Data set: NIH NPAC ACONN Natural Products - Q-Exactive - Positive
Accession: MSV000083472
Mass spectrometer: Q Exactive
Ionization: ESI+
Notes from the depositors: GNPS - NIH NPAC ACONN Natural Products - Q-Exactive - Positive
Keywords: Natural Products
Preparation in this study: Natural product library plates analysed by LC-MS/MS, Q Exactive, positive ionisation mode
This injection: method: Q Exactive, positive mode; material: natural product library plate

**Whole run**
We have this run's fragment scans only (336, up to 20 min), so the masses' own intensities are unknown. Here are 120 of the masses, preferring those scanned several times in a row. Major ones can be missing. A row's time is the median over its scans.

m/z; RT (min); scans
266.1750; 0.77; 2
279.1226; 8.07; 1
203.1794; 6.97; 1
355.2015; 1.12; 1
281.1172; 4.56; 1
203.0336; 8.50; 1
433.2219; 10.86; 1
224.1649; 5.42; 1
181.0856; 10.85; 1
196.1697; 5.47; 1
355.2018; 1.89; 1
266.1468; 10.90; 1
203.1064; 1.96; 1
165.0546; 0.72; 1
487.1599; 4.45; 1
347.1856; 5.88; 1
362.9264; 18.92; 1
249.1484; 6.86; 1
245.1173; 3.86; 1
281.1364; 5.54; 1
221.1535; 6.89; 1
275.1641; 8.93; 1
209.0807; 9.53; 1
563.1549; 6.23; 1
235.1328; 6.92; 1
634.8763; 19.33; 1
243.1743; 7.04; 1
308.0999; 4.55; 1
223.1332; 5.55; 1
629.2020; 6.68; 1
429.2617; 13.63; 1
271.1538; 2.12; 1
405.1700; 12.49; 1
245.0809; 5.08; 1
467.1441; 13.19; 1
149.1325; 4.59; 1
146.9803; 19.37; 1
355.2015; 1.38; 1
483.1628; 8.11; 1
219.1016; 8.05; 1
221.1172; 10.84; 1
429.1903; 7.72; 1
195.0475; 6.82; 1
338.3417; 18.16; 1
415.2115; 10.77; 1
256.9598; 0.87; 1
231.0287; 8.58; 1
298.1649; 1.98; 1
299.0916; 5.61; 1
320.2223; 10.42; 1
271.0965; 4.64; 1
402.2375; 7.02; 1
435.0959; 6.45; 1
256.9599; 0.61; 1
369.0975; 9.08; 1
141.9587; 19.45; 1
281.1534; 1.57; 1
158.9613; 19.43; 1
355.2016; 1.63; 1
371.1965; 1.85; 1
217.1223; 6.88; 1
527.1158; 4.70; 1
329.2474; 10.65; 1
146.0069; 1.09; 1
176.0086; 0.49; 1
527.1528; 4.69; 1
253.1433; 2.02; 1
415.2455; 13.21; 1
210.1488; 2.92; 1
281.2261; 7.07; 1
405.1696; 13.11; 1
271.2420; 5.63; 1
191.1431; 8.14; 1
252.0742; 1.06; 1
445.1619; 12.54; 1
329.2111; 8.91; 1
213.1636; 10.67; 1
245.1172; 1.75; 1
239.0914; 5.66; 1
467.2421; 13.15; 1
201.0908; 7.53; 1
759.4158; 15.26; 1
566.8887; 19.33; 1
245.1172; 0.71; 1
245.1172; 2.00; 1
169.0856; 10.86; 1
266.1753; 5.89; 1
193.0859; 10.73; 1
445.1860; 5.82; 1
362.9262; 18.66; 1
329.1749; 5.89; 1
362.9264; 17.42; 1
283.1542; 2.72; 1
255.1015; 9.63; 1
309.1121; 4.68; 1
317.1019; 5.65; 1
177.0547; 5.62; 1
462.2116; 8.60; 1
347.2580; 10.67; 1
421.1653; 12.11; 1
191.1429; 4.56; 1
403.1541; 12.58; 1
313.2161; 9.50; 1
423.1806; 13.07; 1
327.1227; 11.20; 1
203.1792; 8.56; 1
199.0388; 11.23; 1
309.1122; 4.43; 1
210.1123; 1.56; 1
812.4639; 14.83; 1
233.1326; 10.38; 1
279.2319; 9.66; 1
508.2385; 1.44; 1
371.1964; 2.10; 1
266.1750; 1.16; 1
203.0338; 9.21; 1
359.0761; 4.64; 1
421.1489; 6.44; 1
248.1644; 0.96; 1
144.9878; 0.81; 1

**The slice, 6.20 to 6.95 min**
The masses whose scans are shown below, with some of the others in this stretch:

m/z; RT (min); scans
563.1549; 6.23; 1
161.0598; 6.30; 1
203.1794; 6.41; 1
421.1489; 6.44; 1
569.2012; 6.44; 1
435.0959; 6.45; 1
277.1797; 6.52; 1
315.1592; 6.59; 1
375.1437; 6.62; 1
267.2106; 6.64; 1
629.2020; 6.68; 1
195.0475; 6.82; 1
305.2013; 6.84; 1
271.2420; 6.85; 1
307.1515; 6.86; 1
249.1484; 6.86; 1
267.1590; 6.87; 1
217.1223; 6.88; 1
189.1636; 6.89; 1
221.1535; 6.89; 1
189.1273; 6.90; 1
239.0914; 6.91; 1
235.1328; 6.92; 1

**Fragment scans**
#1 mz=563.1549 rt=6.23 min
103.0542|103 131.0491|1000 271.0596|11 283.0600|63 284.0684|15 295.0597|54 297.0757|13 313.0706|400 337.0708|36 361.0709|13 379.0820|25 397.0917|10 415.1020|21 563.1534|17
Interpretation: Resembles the [M+H]+ spectrum of Vitexin 2''-O-p-coumarate (O=C(C=Cc1ccc(O)cc1)OC1C(c2c(O)cc(O)c3c(=O)cc(-c4ccc(O)cc4)oc23)OC(CO)C(O)C1O, m/z 579.1497); the precursor differs by -O. So [M+H]+ of C30H26O11. Reads as one oxygen fewer (a deoxy form). The link is tentative.
Peaks:
103.0542 C8H7+
131.0491 C9H7O+
271.0596 C15H11O5+
283.0600 C16H11O5+
295.0597 C17H11O5+
297.0757 C17H13O5+
313.0706 C17H13O6+
337.0708 C19H13O6+
379.0820 C21H15O7+
397.0917 C21H17O8+
415.1020 C21H19O9+
563.1534 precursor

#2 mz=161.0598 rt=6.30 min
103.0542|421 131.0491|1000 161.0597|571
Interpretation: The ion is C10H9O2+. (p = 1.00).
Peaks:
103.0542 C8H7+ (loss of C2H2O2)
131.0491 C9H7O+ (loss of CH2O)
161.0597 precursor

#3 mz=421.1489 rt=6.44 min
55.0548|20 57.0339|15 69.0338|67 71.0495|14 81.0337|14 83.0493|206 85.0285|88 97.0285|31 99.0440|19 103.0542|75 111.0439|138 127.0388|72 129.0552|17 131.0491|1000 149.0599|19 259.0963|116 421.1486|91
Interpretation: C21H25O9+; most likely C21H24O9 as [M+H]+. No structure assigned. (p = 0.73).
Peaks:
69.0338 C4H5O+
83.0493 C5H7O+
85.0285 C4H5O2+
103.0542 C8H7+
111.0439 C6H7O2+
127.0388 C6H7O3+
131.0491 C9H7O+
259.0963 C15H15O4+
421.1486 precursor

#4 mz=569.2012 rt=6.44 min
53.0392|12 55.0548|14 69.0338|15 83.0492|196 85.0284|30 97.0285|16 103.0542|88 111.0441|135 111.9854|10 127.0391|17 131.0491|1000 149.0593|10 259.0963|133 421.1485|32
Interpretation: C30H33O11+; most likely C30H32O11 as [M+H]+. No structure assigned. (p = 0.80).
Peaks:
83.0492 C5H7O+
103.0542 C8H7+
111.0441 C6H7O2+
131.0491 C9H7O+
259.0963 C15H15O4+

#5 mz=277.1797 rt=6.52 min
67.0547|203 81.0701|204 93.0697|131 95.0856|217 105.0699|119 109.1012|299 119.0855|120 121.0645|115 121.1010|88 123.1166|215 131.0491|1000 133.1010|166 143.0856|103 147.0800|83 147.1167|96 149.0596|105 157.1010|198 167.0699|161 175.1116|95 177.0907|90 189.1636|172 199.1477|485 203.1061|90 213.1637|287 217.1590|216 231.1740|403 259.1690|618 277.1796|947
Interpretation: The ion is C17H25O3+. (p = 0.98).
Peaks:
67.0547 C5H7+
81.0701 C6H9+
93.0697 C7H9+
95.0856 C7H11+
105.0699 C8H9+
109.1012 C8H13+
119.0855 C9H11+
121.0645 C8H9O+
121.1010 C9H13+
123.1166 C9H15+
131.0491 C9H7O+
133.1010 C10H13+
143.0856 C11H11+
147.0800 C10H11O+
147.1167 C11H15+
149.0596 C9H9O2+
157.1010 C12H13+
167.0699 C9H11O3+
175.1116 C12H15O+
177.0907 C11H13O2+
189.1636 C14H21+ (loss of C3H4O3)
199.1477 C15H19+ (loss of C2H6O3)
203.1061 C13H15O2+ (loss of C4H10O)
213.1637 C16H21+ (loss of CH2O2 + H2O)
217.1590 C15H21O+ (loss of C2H4O2)
231.1740 C16H23O+ (loss of CH2O2)
259.1690 C17H23O2+ (loss of H2O)
277.1796 precursor

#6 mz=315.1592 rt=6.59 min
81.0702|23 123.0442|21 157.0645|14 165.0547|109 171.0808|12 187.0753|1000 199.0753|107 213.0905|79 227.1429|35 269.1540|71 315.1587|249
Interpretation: Tentatively CC(=O)c1ccc2c(c1)C(=O)CC1C(C)(C(=O)O)CCCC21C (C19H22O4, [M+H]+). (p = 0.58).
Chance of each structure for C19H22O4 [M+H]+:
CC(=O)c1ccc2c(c1)C(=O)CC1C(C)(C(=O)O)CCCC21C, p=0.58
none of these, p=0.42
Peaks:
165.0547 C9H9O3+
187.0753 C12H11O2+
199.0753 C13H11O2+
213.0905 C14H13O2+
269.1540 C18H21O2+ (loss of CH2O2)
315.1587 precursor

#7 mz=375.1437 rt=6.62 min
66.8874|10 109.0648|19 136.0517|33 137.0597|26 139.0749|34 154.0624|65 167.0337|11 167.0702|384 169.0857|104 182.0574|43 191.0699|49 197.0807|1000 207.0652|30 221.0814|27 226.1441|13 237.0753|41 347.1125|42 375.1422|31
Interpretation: [M+H]+ of 2,3,8,9,10-pentamethoxy-6a,11a-dihydro-6H-[1]benzofuro[3,2-c]chromene (C20H22O7); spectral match. COc1cc2c(cc1OC)C1Oc3c(cc(OC)c(OC)c3OC)C1CO2.
Peaks:
109.0648 C7H9O+
137.0597 C8H9O2+
139.0749 C8H11O2+
167.0337 C8H7O4+
167.0702 C9H11O3+
169.0857 C9H13O3+
191.0699 C11H11O3+
197.0807 C10H13O4+
207.0652 C11H11O4+
221.0814 C12H13O4+
237.0753 C12H13O5+
347.1125 C18H19O7+ (loss of C2H4)
375.1422 precursor

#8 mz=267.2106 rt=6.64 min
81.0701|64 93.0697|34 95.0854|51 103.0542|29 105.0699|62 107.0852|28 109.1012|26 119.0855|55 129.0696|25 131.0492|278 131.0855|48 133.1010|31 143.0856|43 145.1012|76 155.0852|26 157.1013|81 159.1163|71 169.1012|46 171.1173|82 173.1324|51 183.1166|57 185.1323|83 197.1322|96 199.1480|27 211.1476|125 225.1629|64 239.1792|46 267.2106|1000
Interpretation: The ion is C20H27+. (p = 1.00).
Peaks:
81.0701 C6H9+
93.0697 C7H9+
95.0854 C7H11+
103.0542 C8H7+
105.0699 C8H9+
107.0852 C8H11+
109.1012 C8H13+
119.0855 C9H11+
129.0696 C10H9+
131.0855 C10H11+
133.1010 C10H13+
143.0856 C11H11+
145.1012 C11H13+
155.0852 C12H11+
157.1013 C12H13+
159.1163 C12H15+
169.1012 C13H13+ (loss of C7H14)
171.1173 C13H15+ (loss of C7H12)
173.1324 C13H17+ (loss of C7H10)
183.1166 C14H15+ (loss of C6H12)
185.1323 C14H17+ (loss of C6H10)
197.1322 C15H17+ (loss of C5H10)
199.1480 C15H19+ (loss of C5H8)
211.1476 C16H19+ (loss of C4H8)
225.1629 C17H21+ (loss of C3H6)
239.1792 C18H23+ (loss of C2H4)
267.2106 precursor

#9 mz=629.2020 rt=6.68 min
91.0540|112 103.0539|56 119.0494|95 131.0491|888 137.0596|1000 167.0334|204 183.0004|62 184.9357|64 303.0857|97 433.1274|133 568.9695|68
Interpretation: Ion formula probably C35H33O11+. (p = 0.54).
Peaks:
91.0540 C7H7+
103.0539 C8H7+
119.0494 C8H7O+
131.0491 C9H7O+
137.0596 C8H9O2+
167.0334 C8H7O4+
303.0857 C16H15O6+
433.1274 C25H21O7+

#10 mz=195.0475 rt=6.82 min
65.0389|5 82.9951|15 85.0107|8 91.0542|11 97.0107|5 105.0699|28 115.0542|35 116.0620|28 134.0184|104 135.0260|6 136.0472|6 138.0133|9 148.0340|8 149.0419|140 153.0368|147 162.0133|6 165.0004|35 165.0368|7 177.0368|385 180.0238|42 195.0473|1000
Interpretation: C10H11O2S+; most likely C10H10O2S as [M+H]+. No structure assigned. (p = 0.81).
Peaks:
105.0699 C8H9+ (loss of C2H2O2S)
115.0542 C9H7+ (loss of CH4O2S)
134.0184 C8H6S+•
149.0419 C9H9S+ (loss of CH2O2)
153.0368 C8H9OS+ (loss of C2H2O)
165.0004 C8H5O2S+ (loss of C2H6)
177.0368 C10H9OS+ (loss of H2O)
180.0238 C9H8O2S+•
195.0473 precursor

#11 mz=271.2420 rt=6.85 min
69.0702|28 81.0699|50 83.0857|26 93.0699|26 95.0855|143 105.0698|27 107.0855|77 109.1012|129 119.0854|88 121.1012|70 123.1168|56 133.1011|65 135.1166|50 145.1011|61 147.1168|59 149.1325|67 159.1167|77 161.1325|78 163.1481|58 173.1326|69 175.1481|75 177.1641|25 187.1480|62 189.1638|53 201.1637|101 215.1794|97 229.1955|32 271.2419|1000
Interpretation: The ion is C20H31+. (p = 1.00).
Peaks:
69.0702 C5H9+
81.0699 C6H9+
83.0857 C6H11+
93.0699 C7H9+
95.0855 C7H11+
105.0698 C8H9+
107.0855 C8H11+
109.1012 C8H13+
119.0854 C9H11+
121.1012 C9H13+
123.1168 C9H15+
133.1011 C10H13+
135.1166 C10H15+
145.1011 C11H13+
147.1168 C11H15+
149.1325 C11H17+
159.1167 C12H15+
161.1325 C12H17+
163.1481 C12H19+
173.1326 C13H17+ (loss of C7H14)
175.1481 C13H19+ (loss of C7H12)
177.1641 C13H21+ (loss of C7H10)
187.1480 C14H19+ (loss of C6H12)
189.1638 C14H21+ (loss of C6H10)
201.1637 C15H21+ (loss of C5H10)
215.1794 C16H23+ (loss of C4H8)
229.1955 C17H25+ (loss of C3H6)
271.2419 precursor

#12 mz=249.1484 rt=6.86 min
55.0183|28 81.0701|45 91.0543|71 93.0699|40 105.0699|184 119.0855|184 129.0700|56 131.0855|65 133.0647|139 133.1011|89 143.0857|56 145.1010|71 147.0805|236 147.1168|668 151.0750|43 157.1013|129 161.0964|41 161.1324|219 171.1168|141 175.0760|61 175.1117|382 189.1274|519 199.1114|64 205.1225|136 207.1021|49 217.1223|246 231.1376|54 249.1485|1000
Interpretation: The ion is C15H21O3+. (p = 1.00).
Peaks:
55.0183 C3H3O+
81.0701 C6H9+
91.0543 C7H7+
93.0699 C7H9+
105.0699 C8H9+
119.0855 C9H11+
129.0700 C10H9+
131.0855 C10H11+
133.0647 C9H9O+
133.1011 C10H13+
143.0857 C11H11+
145.1010 C11H13+
147.0805 C10H11O+
147.1168 C11H15+
151.0750 C9H11O2+ (loss of C6H10O)
157.1013 C12H13+ (loss of C3H8O3)
161.0964 C11H13O+ (loss of C4H8O2)
161.1324 C12H17+ (loss of C3H4O3)
171.1168 C13H15+ (loss of C2H6O3)
175.0760 C11H11O2+ (loss of C4H10O)
175.1117 C12H15O+ (loss of C3H6O2)
189.1274 C13H17O+ (loss of C2H4O2)
199.1114 C14H15O+
205.1225 C13H17O2+ (loss of C2H4O)
207.1021 C12H15O3+ (loss of C3H6)
217.1223 C14H17O2+ (loss of CH4O)
231.1376 C15H19O2+ (loss of H2O)
249.1485 precursor

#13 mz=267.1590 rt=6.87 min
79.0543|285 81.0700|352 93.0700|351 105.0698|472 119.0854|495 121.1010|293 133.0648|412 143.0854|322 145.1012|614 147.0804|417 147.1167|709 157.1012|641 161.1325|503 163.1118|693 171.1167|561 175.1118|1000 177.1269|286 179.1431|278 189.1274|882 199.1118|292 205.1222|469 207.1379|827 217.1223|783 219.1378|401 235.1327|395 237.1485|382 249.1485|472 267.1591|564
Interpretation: The ion is C15H23O4+. Another ion of the same compound would help confirm this. (p = 0.98).
Peaks:
79.0543 C6H7+
81.0700 C6H9+
93.0700 C7H9+
105.0698 C8H9+
119.0854 C9H11+
121.1010 C9H13+
133.0648 C9H9O+
143.0854 C11H11+
145.1012 C11H13+
147.0804 C10H11O+
147.1167 C11H15+
157.1012 C12H13+
161.1325 C12H17+
163.1118 C11H15O+
171.1167 C13H15+
175.1118 C12H15O+ (loss of C3H8O3)
177.1269 C12H17O+ (loss of C3H6O3)
179.1431 C12H19O+ (loss of C3H4O3)
189.1274 C13H17O+ (loss of C2H6O3)
199.1118 C14H15O+
205.1222 C13H17O2+ (loss of C2H6O2)
207.1379 C13H19O2+ (loss of C2H4O2)
217.1223 C14H17O2+
219.1378 C14H19O2+ (loss of CH4O2)
235.1327 C14H19O3+ (loss of CH4O)
237.1485 C14H21O3+ (loss of CH2O)
249.1485 C15H21O3+ (loss of H2O)
267.1591 precursor

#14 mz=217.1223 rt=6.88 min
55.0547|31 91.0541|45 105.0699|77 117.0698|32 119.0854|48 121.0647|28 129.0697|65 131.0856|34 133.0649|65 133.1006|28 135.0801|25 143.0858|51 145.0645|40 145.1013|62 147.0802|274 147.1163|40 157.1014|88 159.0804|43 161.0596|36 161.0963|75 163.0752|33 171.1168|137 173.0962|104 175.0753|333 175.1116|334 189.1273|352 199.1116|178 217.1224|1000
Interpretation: The ion is C14H17O2+. (p = 1.00).
Peaks:
55.0547 C4H7+
91.0541 C7H7+
105.0699 C8H9+
117.0698 C9H9+
119.0854 C9H11+ (loss of C5H6O2)
121.0647 C8H9O+ (loss of C6H8O)
129.0697 C10H9+ (loss of C4H8O2)
131.0856 C10H11+ (loss of C4H6O2)
133.0649 C9H9O+ (loss of C5H8O)
133.1006 C10H13+ (loss of C4H4O2)
135.0801 C9H11O+ (loss of C5H6O)
143.0858 C11H11+ (loss of C3H6O2)
145.0645 C10H9O+ (loss of C4H8O)
145.1013 C11H13+ (loss of C3H4O2)
147.0802 C10H11O+ (loss of C4H6O)
147.1163 C11H15+ (loss of C3H2O2)
157.1014 C12H13+ (loss of C2H4O2)
159.0804 C11H11O+ (loss of C3H6O)
161.0596 C10H9O2+ (loss of C4H8)
161.0963 C11H13O+ (loss of C3H4O)
163.0752 C10H11O2+ (loss of C4H6)
171.1168 C13H15+ (loss of CH2O2)
173.0962 C12H13O+ (loss of C2H4O)
175.0753 C11H11O2+ (loss of C3H6)
175.1116 C12H15O+ (loss of C2H2O)
189.1273 C13H17O+ (loss of CO)
199.1116 C14H15O+ (loss of H2O)
217.1224 precursor

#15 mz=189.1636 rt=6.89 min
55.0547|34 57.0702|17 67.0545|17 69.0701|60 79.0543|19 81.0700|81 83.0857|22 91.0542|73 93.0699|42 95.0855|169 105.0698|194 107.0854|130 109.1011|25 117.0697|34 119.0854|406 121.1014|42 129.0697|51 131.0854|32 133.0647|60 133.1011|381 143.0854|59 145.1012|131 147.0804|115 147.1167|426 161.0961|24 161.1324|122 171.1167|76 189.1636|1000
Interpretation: The ion is C14H21+. (p = 1.00).
Peaks:
55.0547 C4H7+
57.0702 C4H9+
69.0701 C5H9+
79.0543 C6H7+
81.0700 C6H9+
83.0857 C6H11+
91.0542 C7H7+ (loss of C7H14)
93.0699 C7H9+ (loss of C7H12)
95.0855 C7H11+ (loss of C7H10)
105.0698 C8H9+ (loss of C6H12)
107.0854 C8H11+ (loss of C6H10)
109.1011 C8H13+ (loss of C6H8)
117.0697 C9H9+ (loss of C5H12)
119.0854 C9H11+ (loss of C5H10)
121.1014 C9H13+ (loss of C5H8)
131.0854 C10H11+ (loss of C4H10)
133.1011 C10H13+ (loss of C4H8)
145.1012 C11H13+ (loss of C3H8)
147.1167 C11H15+ (loss of C3H6)
161.1324 C12H17+ (loss of C2H4)
189.1636 precursor

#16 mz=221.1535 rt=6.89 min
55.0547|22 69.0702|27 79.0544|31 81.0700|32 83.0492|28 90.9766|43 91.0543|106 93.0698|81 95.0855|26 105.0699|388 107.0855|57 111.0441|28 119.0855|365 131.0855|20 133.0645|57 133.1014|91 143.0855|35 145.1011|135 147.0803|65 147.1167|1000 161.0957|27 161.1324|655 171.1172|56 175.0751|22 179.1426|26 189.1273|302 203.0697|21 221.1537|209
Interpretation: The ion is C14H21O2+. (p = 1.00).
Peaks:
91.0543 C7H7+
93.0698 C7H9+
105.0699 C8H9+
107.0855 C8H11+
119.0855 C9H11+
133.0645 C9H9O+ (loss of C5H12O)
133.1014 C10H13+ (loss of C4H8O2)
145.1011 C11H13+ (loss of C3H8O2)
147.0803 C10H11O+ (loss of C4H10O)
147.1167 C11H15+ (loss of C3H6O2)
161.1324 C12H17+ (loss of C2H4O2)
171.1172 C13H15+
189.1273 C13H17O+ (loss of CH4O)
221.1537 precursor

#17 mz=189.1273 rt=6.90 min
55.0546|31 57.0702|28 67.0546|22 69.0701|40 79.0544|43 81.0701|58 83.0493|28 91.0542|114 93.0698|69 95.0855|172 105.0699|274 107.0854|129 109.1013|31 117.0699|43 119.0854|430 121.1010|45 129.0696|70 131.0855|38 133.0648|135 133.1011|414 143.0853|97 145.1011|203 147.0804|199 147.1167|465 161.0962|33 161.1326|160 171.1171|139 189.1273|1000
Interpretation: The ion is C13H17O+. (p = 1.00).
Peaks:
55.0546 C4H7+
57.0702 C4H9+
67.0546 C5H7+
69.0701 C5H9+
79.0544 C6H7+
81.0701 C6H9+
83.0493 C5H7O+
91.0542 C7H7+ (loss of C6H10O)
93.0698 C7H9+ (loss of C6H8O)
95.0855 C7H11+ (loss of C6H6O)
105.0699 C8H9+ (loss of C5H8O)
107.0854 C8H11+ (loss of C5H6O)
109.1013 C8H13+ (loss of C5H4O)
117.0699 C9H9+ (loss of C4H8O)
119.0854 C9H11+ (loss of C4H6O)
121.1010 C9H13+ (loss of C4H4O)
129.0696 C10H9+ (loss of C3H8O)
131.0855 C10H11+ (loss of C3H6O)
133.0648 C9H9O+ (loss of C4H8)
133.1011 C10H13+ (loss of C3H4O)
143.0853 C11H11+ (loss of C2H6O)
145.1011 C11H13+ (loss of C2H4O)
147.0804 C10H11O+ (loss of C3H6)
147.1167 C11H15+ (loss of C2H2O)
161.0962 C11H13O+ (loss of C2H4)
161.1326 C12H17+ (loss of CO)
171.1171 C13H15+ (loss of H2O)
189.1273 precursor

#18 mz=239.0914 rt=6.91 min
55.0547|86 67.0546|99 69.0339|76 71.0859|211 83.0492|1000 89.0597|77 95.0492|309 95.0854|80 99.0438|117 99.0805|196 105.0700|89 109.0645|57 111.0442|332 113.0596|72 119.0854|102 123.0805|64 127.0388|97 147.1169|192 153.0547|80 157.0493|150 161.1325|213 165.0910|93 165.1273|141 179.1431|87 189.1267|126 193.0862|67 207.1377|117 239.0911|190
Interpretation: The ion is C12H15O5+. (p = 0.97).
Peaks:
55.0547 C4H7+
67.0546 C5H7+
69.0339 C4H5O+
71.0859 C5H11+
83.0492 C5H7O+
89.0597 C4H9O2+
95.0492 C6H7O+
95.0854 C7H11+
99.0438 C5H7O2+
99.0805 C6H11O+
105.0700 C8H9+
109.0645 C7H9O+
111.0442 C6H7O2+
113.0596 C6H9O2+
119.0854 C9H11+
123.0805 C8H11O+
127.0388 C6H7O3+
153.0547 C8H9O3+ (loss of C4H6O2)
157.0493 C7H9O4+ (loss of C5H6O)
165.0910 C10H13O2+ (loss of C2H2O3)
193.0862 C11H13O3+ (loss of CH2O2)
239.0911 precursor

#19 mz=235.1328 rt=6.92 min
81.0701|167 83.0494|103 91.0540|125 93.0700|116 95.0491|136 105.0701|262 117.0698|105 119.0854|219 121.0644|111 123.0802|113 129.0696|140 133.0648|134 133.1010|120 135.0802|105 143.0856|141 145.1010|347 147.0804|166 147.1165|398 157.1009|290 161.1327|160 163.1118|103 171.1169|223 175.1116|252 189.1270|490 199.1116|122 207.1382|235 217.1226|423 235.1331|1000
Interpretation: The ion is C14H19O3+. (p = 1.00).
Peaks:
81.0701 C6H9+
83.0494 C5H7O+
91.0540 C7H7+
93.0700 C7H9+
95.0491 C6H7O+
105.0701 C8H9+
117.0698 C9H9+
119.0854 C9H11+
121.0644 C8H9O+
123.0802 C8H11O+
129.0696 C10H9+
133.0648 C9H9O+
133.1010 C10H13+
135.0802 C9H11O+
143.0856 C11H11+ (loss of C3H8O3)
145.1010 C11H13+ (loss of C3H6O3)
147.0804 C10H11O+ (loss of C4H8O2)
147.1165 C11H15+ (loss of C3H4O3)
157.1009 C12H13+ (loss of C2H6O3)
161.1327 C12H17+ (loss of C2H2O3)
163.1118 C11H15O+ (loss of C3H4O2)
171.1169 C13H15+ (loss of CH2O2 + H2O)
175.1116 C12H15O+ (loss of C2H4O2)
189.1270 C13H17O+ (loss of CH2O2)
199.1116 C14H15O+ (loss of 2 H2O)
207.1382 C13H19O2+ (loss of CO)
217.1226 C14H17O2+ (loss of H2O)
235.1331 precursor

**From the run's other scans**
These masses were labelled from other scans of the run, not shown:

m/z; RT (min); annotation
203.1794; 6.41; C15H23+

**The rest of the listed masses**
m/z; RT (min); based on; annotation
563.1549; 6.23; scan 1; probably C30H26O11 [M+H]+
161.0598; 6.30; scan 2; C10H9O2+
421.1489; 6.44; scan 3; probably C21H24O9 [M+H]+
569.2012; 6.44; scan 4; probably C30H32O11 [M+H]+
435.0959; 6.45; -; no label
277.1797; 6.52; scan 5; C17H25O3+
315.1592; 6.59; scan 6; tentatively CC(=O)c1ccc2c(c1)C(=O)CC1C(C)(C(=O)O)CCCC21C, C19H22O4 [M+H]+
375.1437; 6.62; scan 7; putatively 2,3,8,9,10-pentamethoxy-6a,11a-dihydro-6H-[1]benzofuro[3,2-c]chromene, C20H22O7 [M+H]+
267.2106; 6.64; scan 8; C20H27+
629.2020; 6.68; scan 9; tentatively C35H33O11+
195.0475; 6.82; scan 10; probably C10H10O2S [M+H]+
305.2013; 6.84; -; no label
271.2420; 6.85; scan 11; C20H31+
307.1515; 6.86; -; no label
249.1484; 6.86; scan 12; C15H21O3+
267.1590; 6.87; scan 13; probably C15H23O4+
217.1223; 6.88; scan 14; C14H17O2+
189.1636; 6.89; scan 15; C14H21+
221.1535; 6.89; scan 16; C14H21O2+
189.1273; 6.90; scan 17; C13H17O+
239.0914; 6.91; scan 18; C12H15O5+
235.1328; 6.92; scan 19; C14H19O3+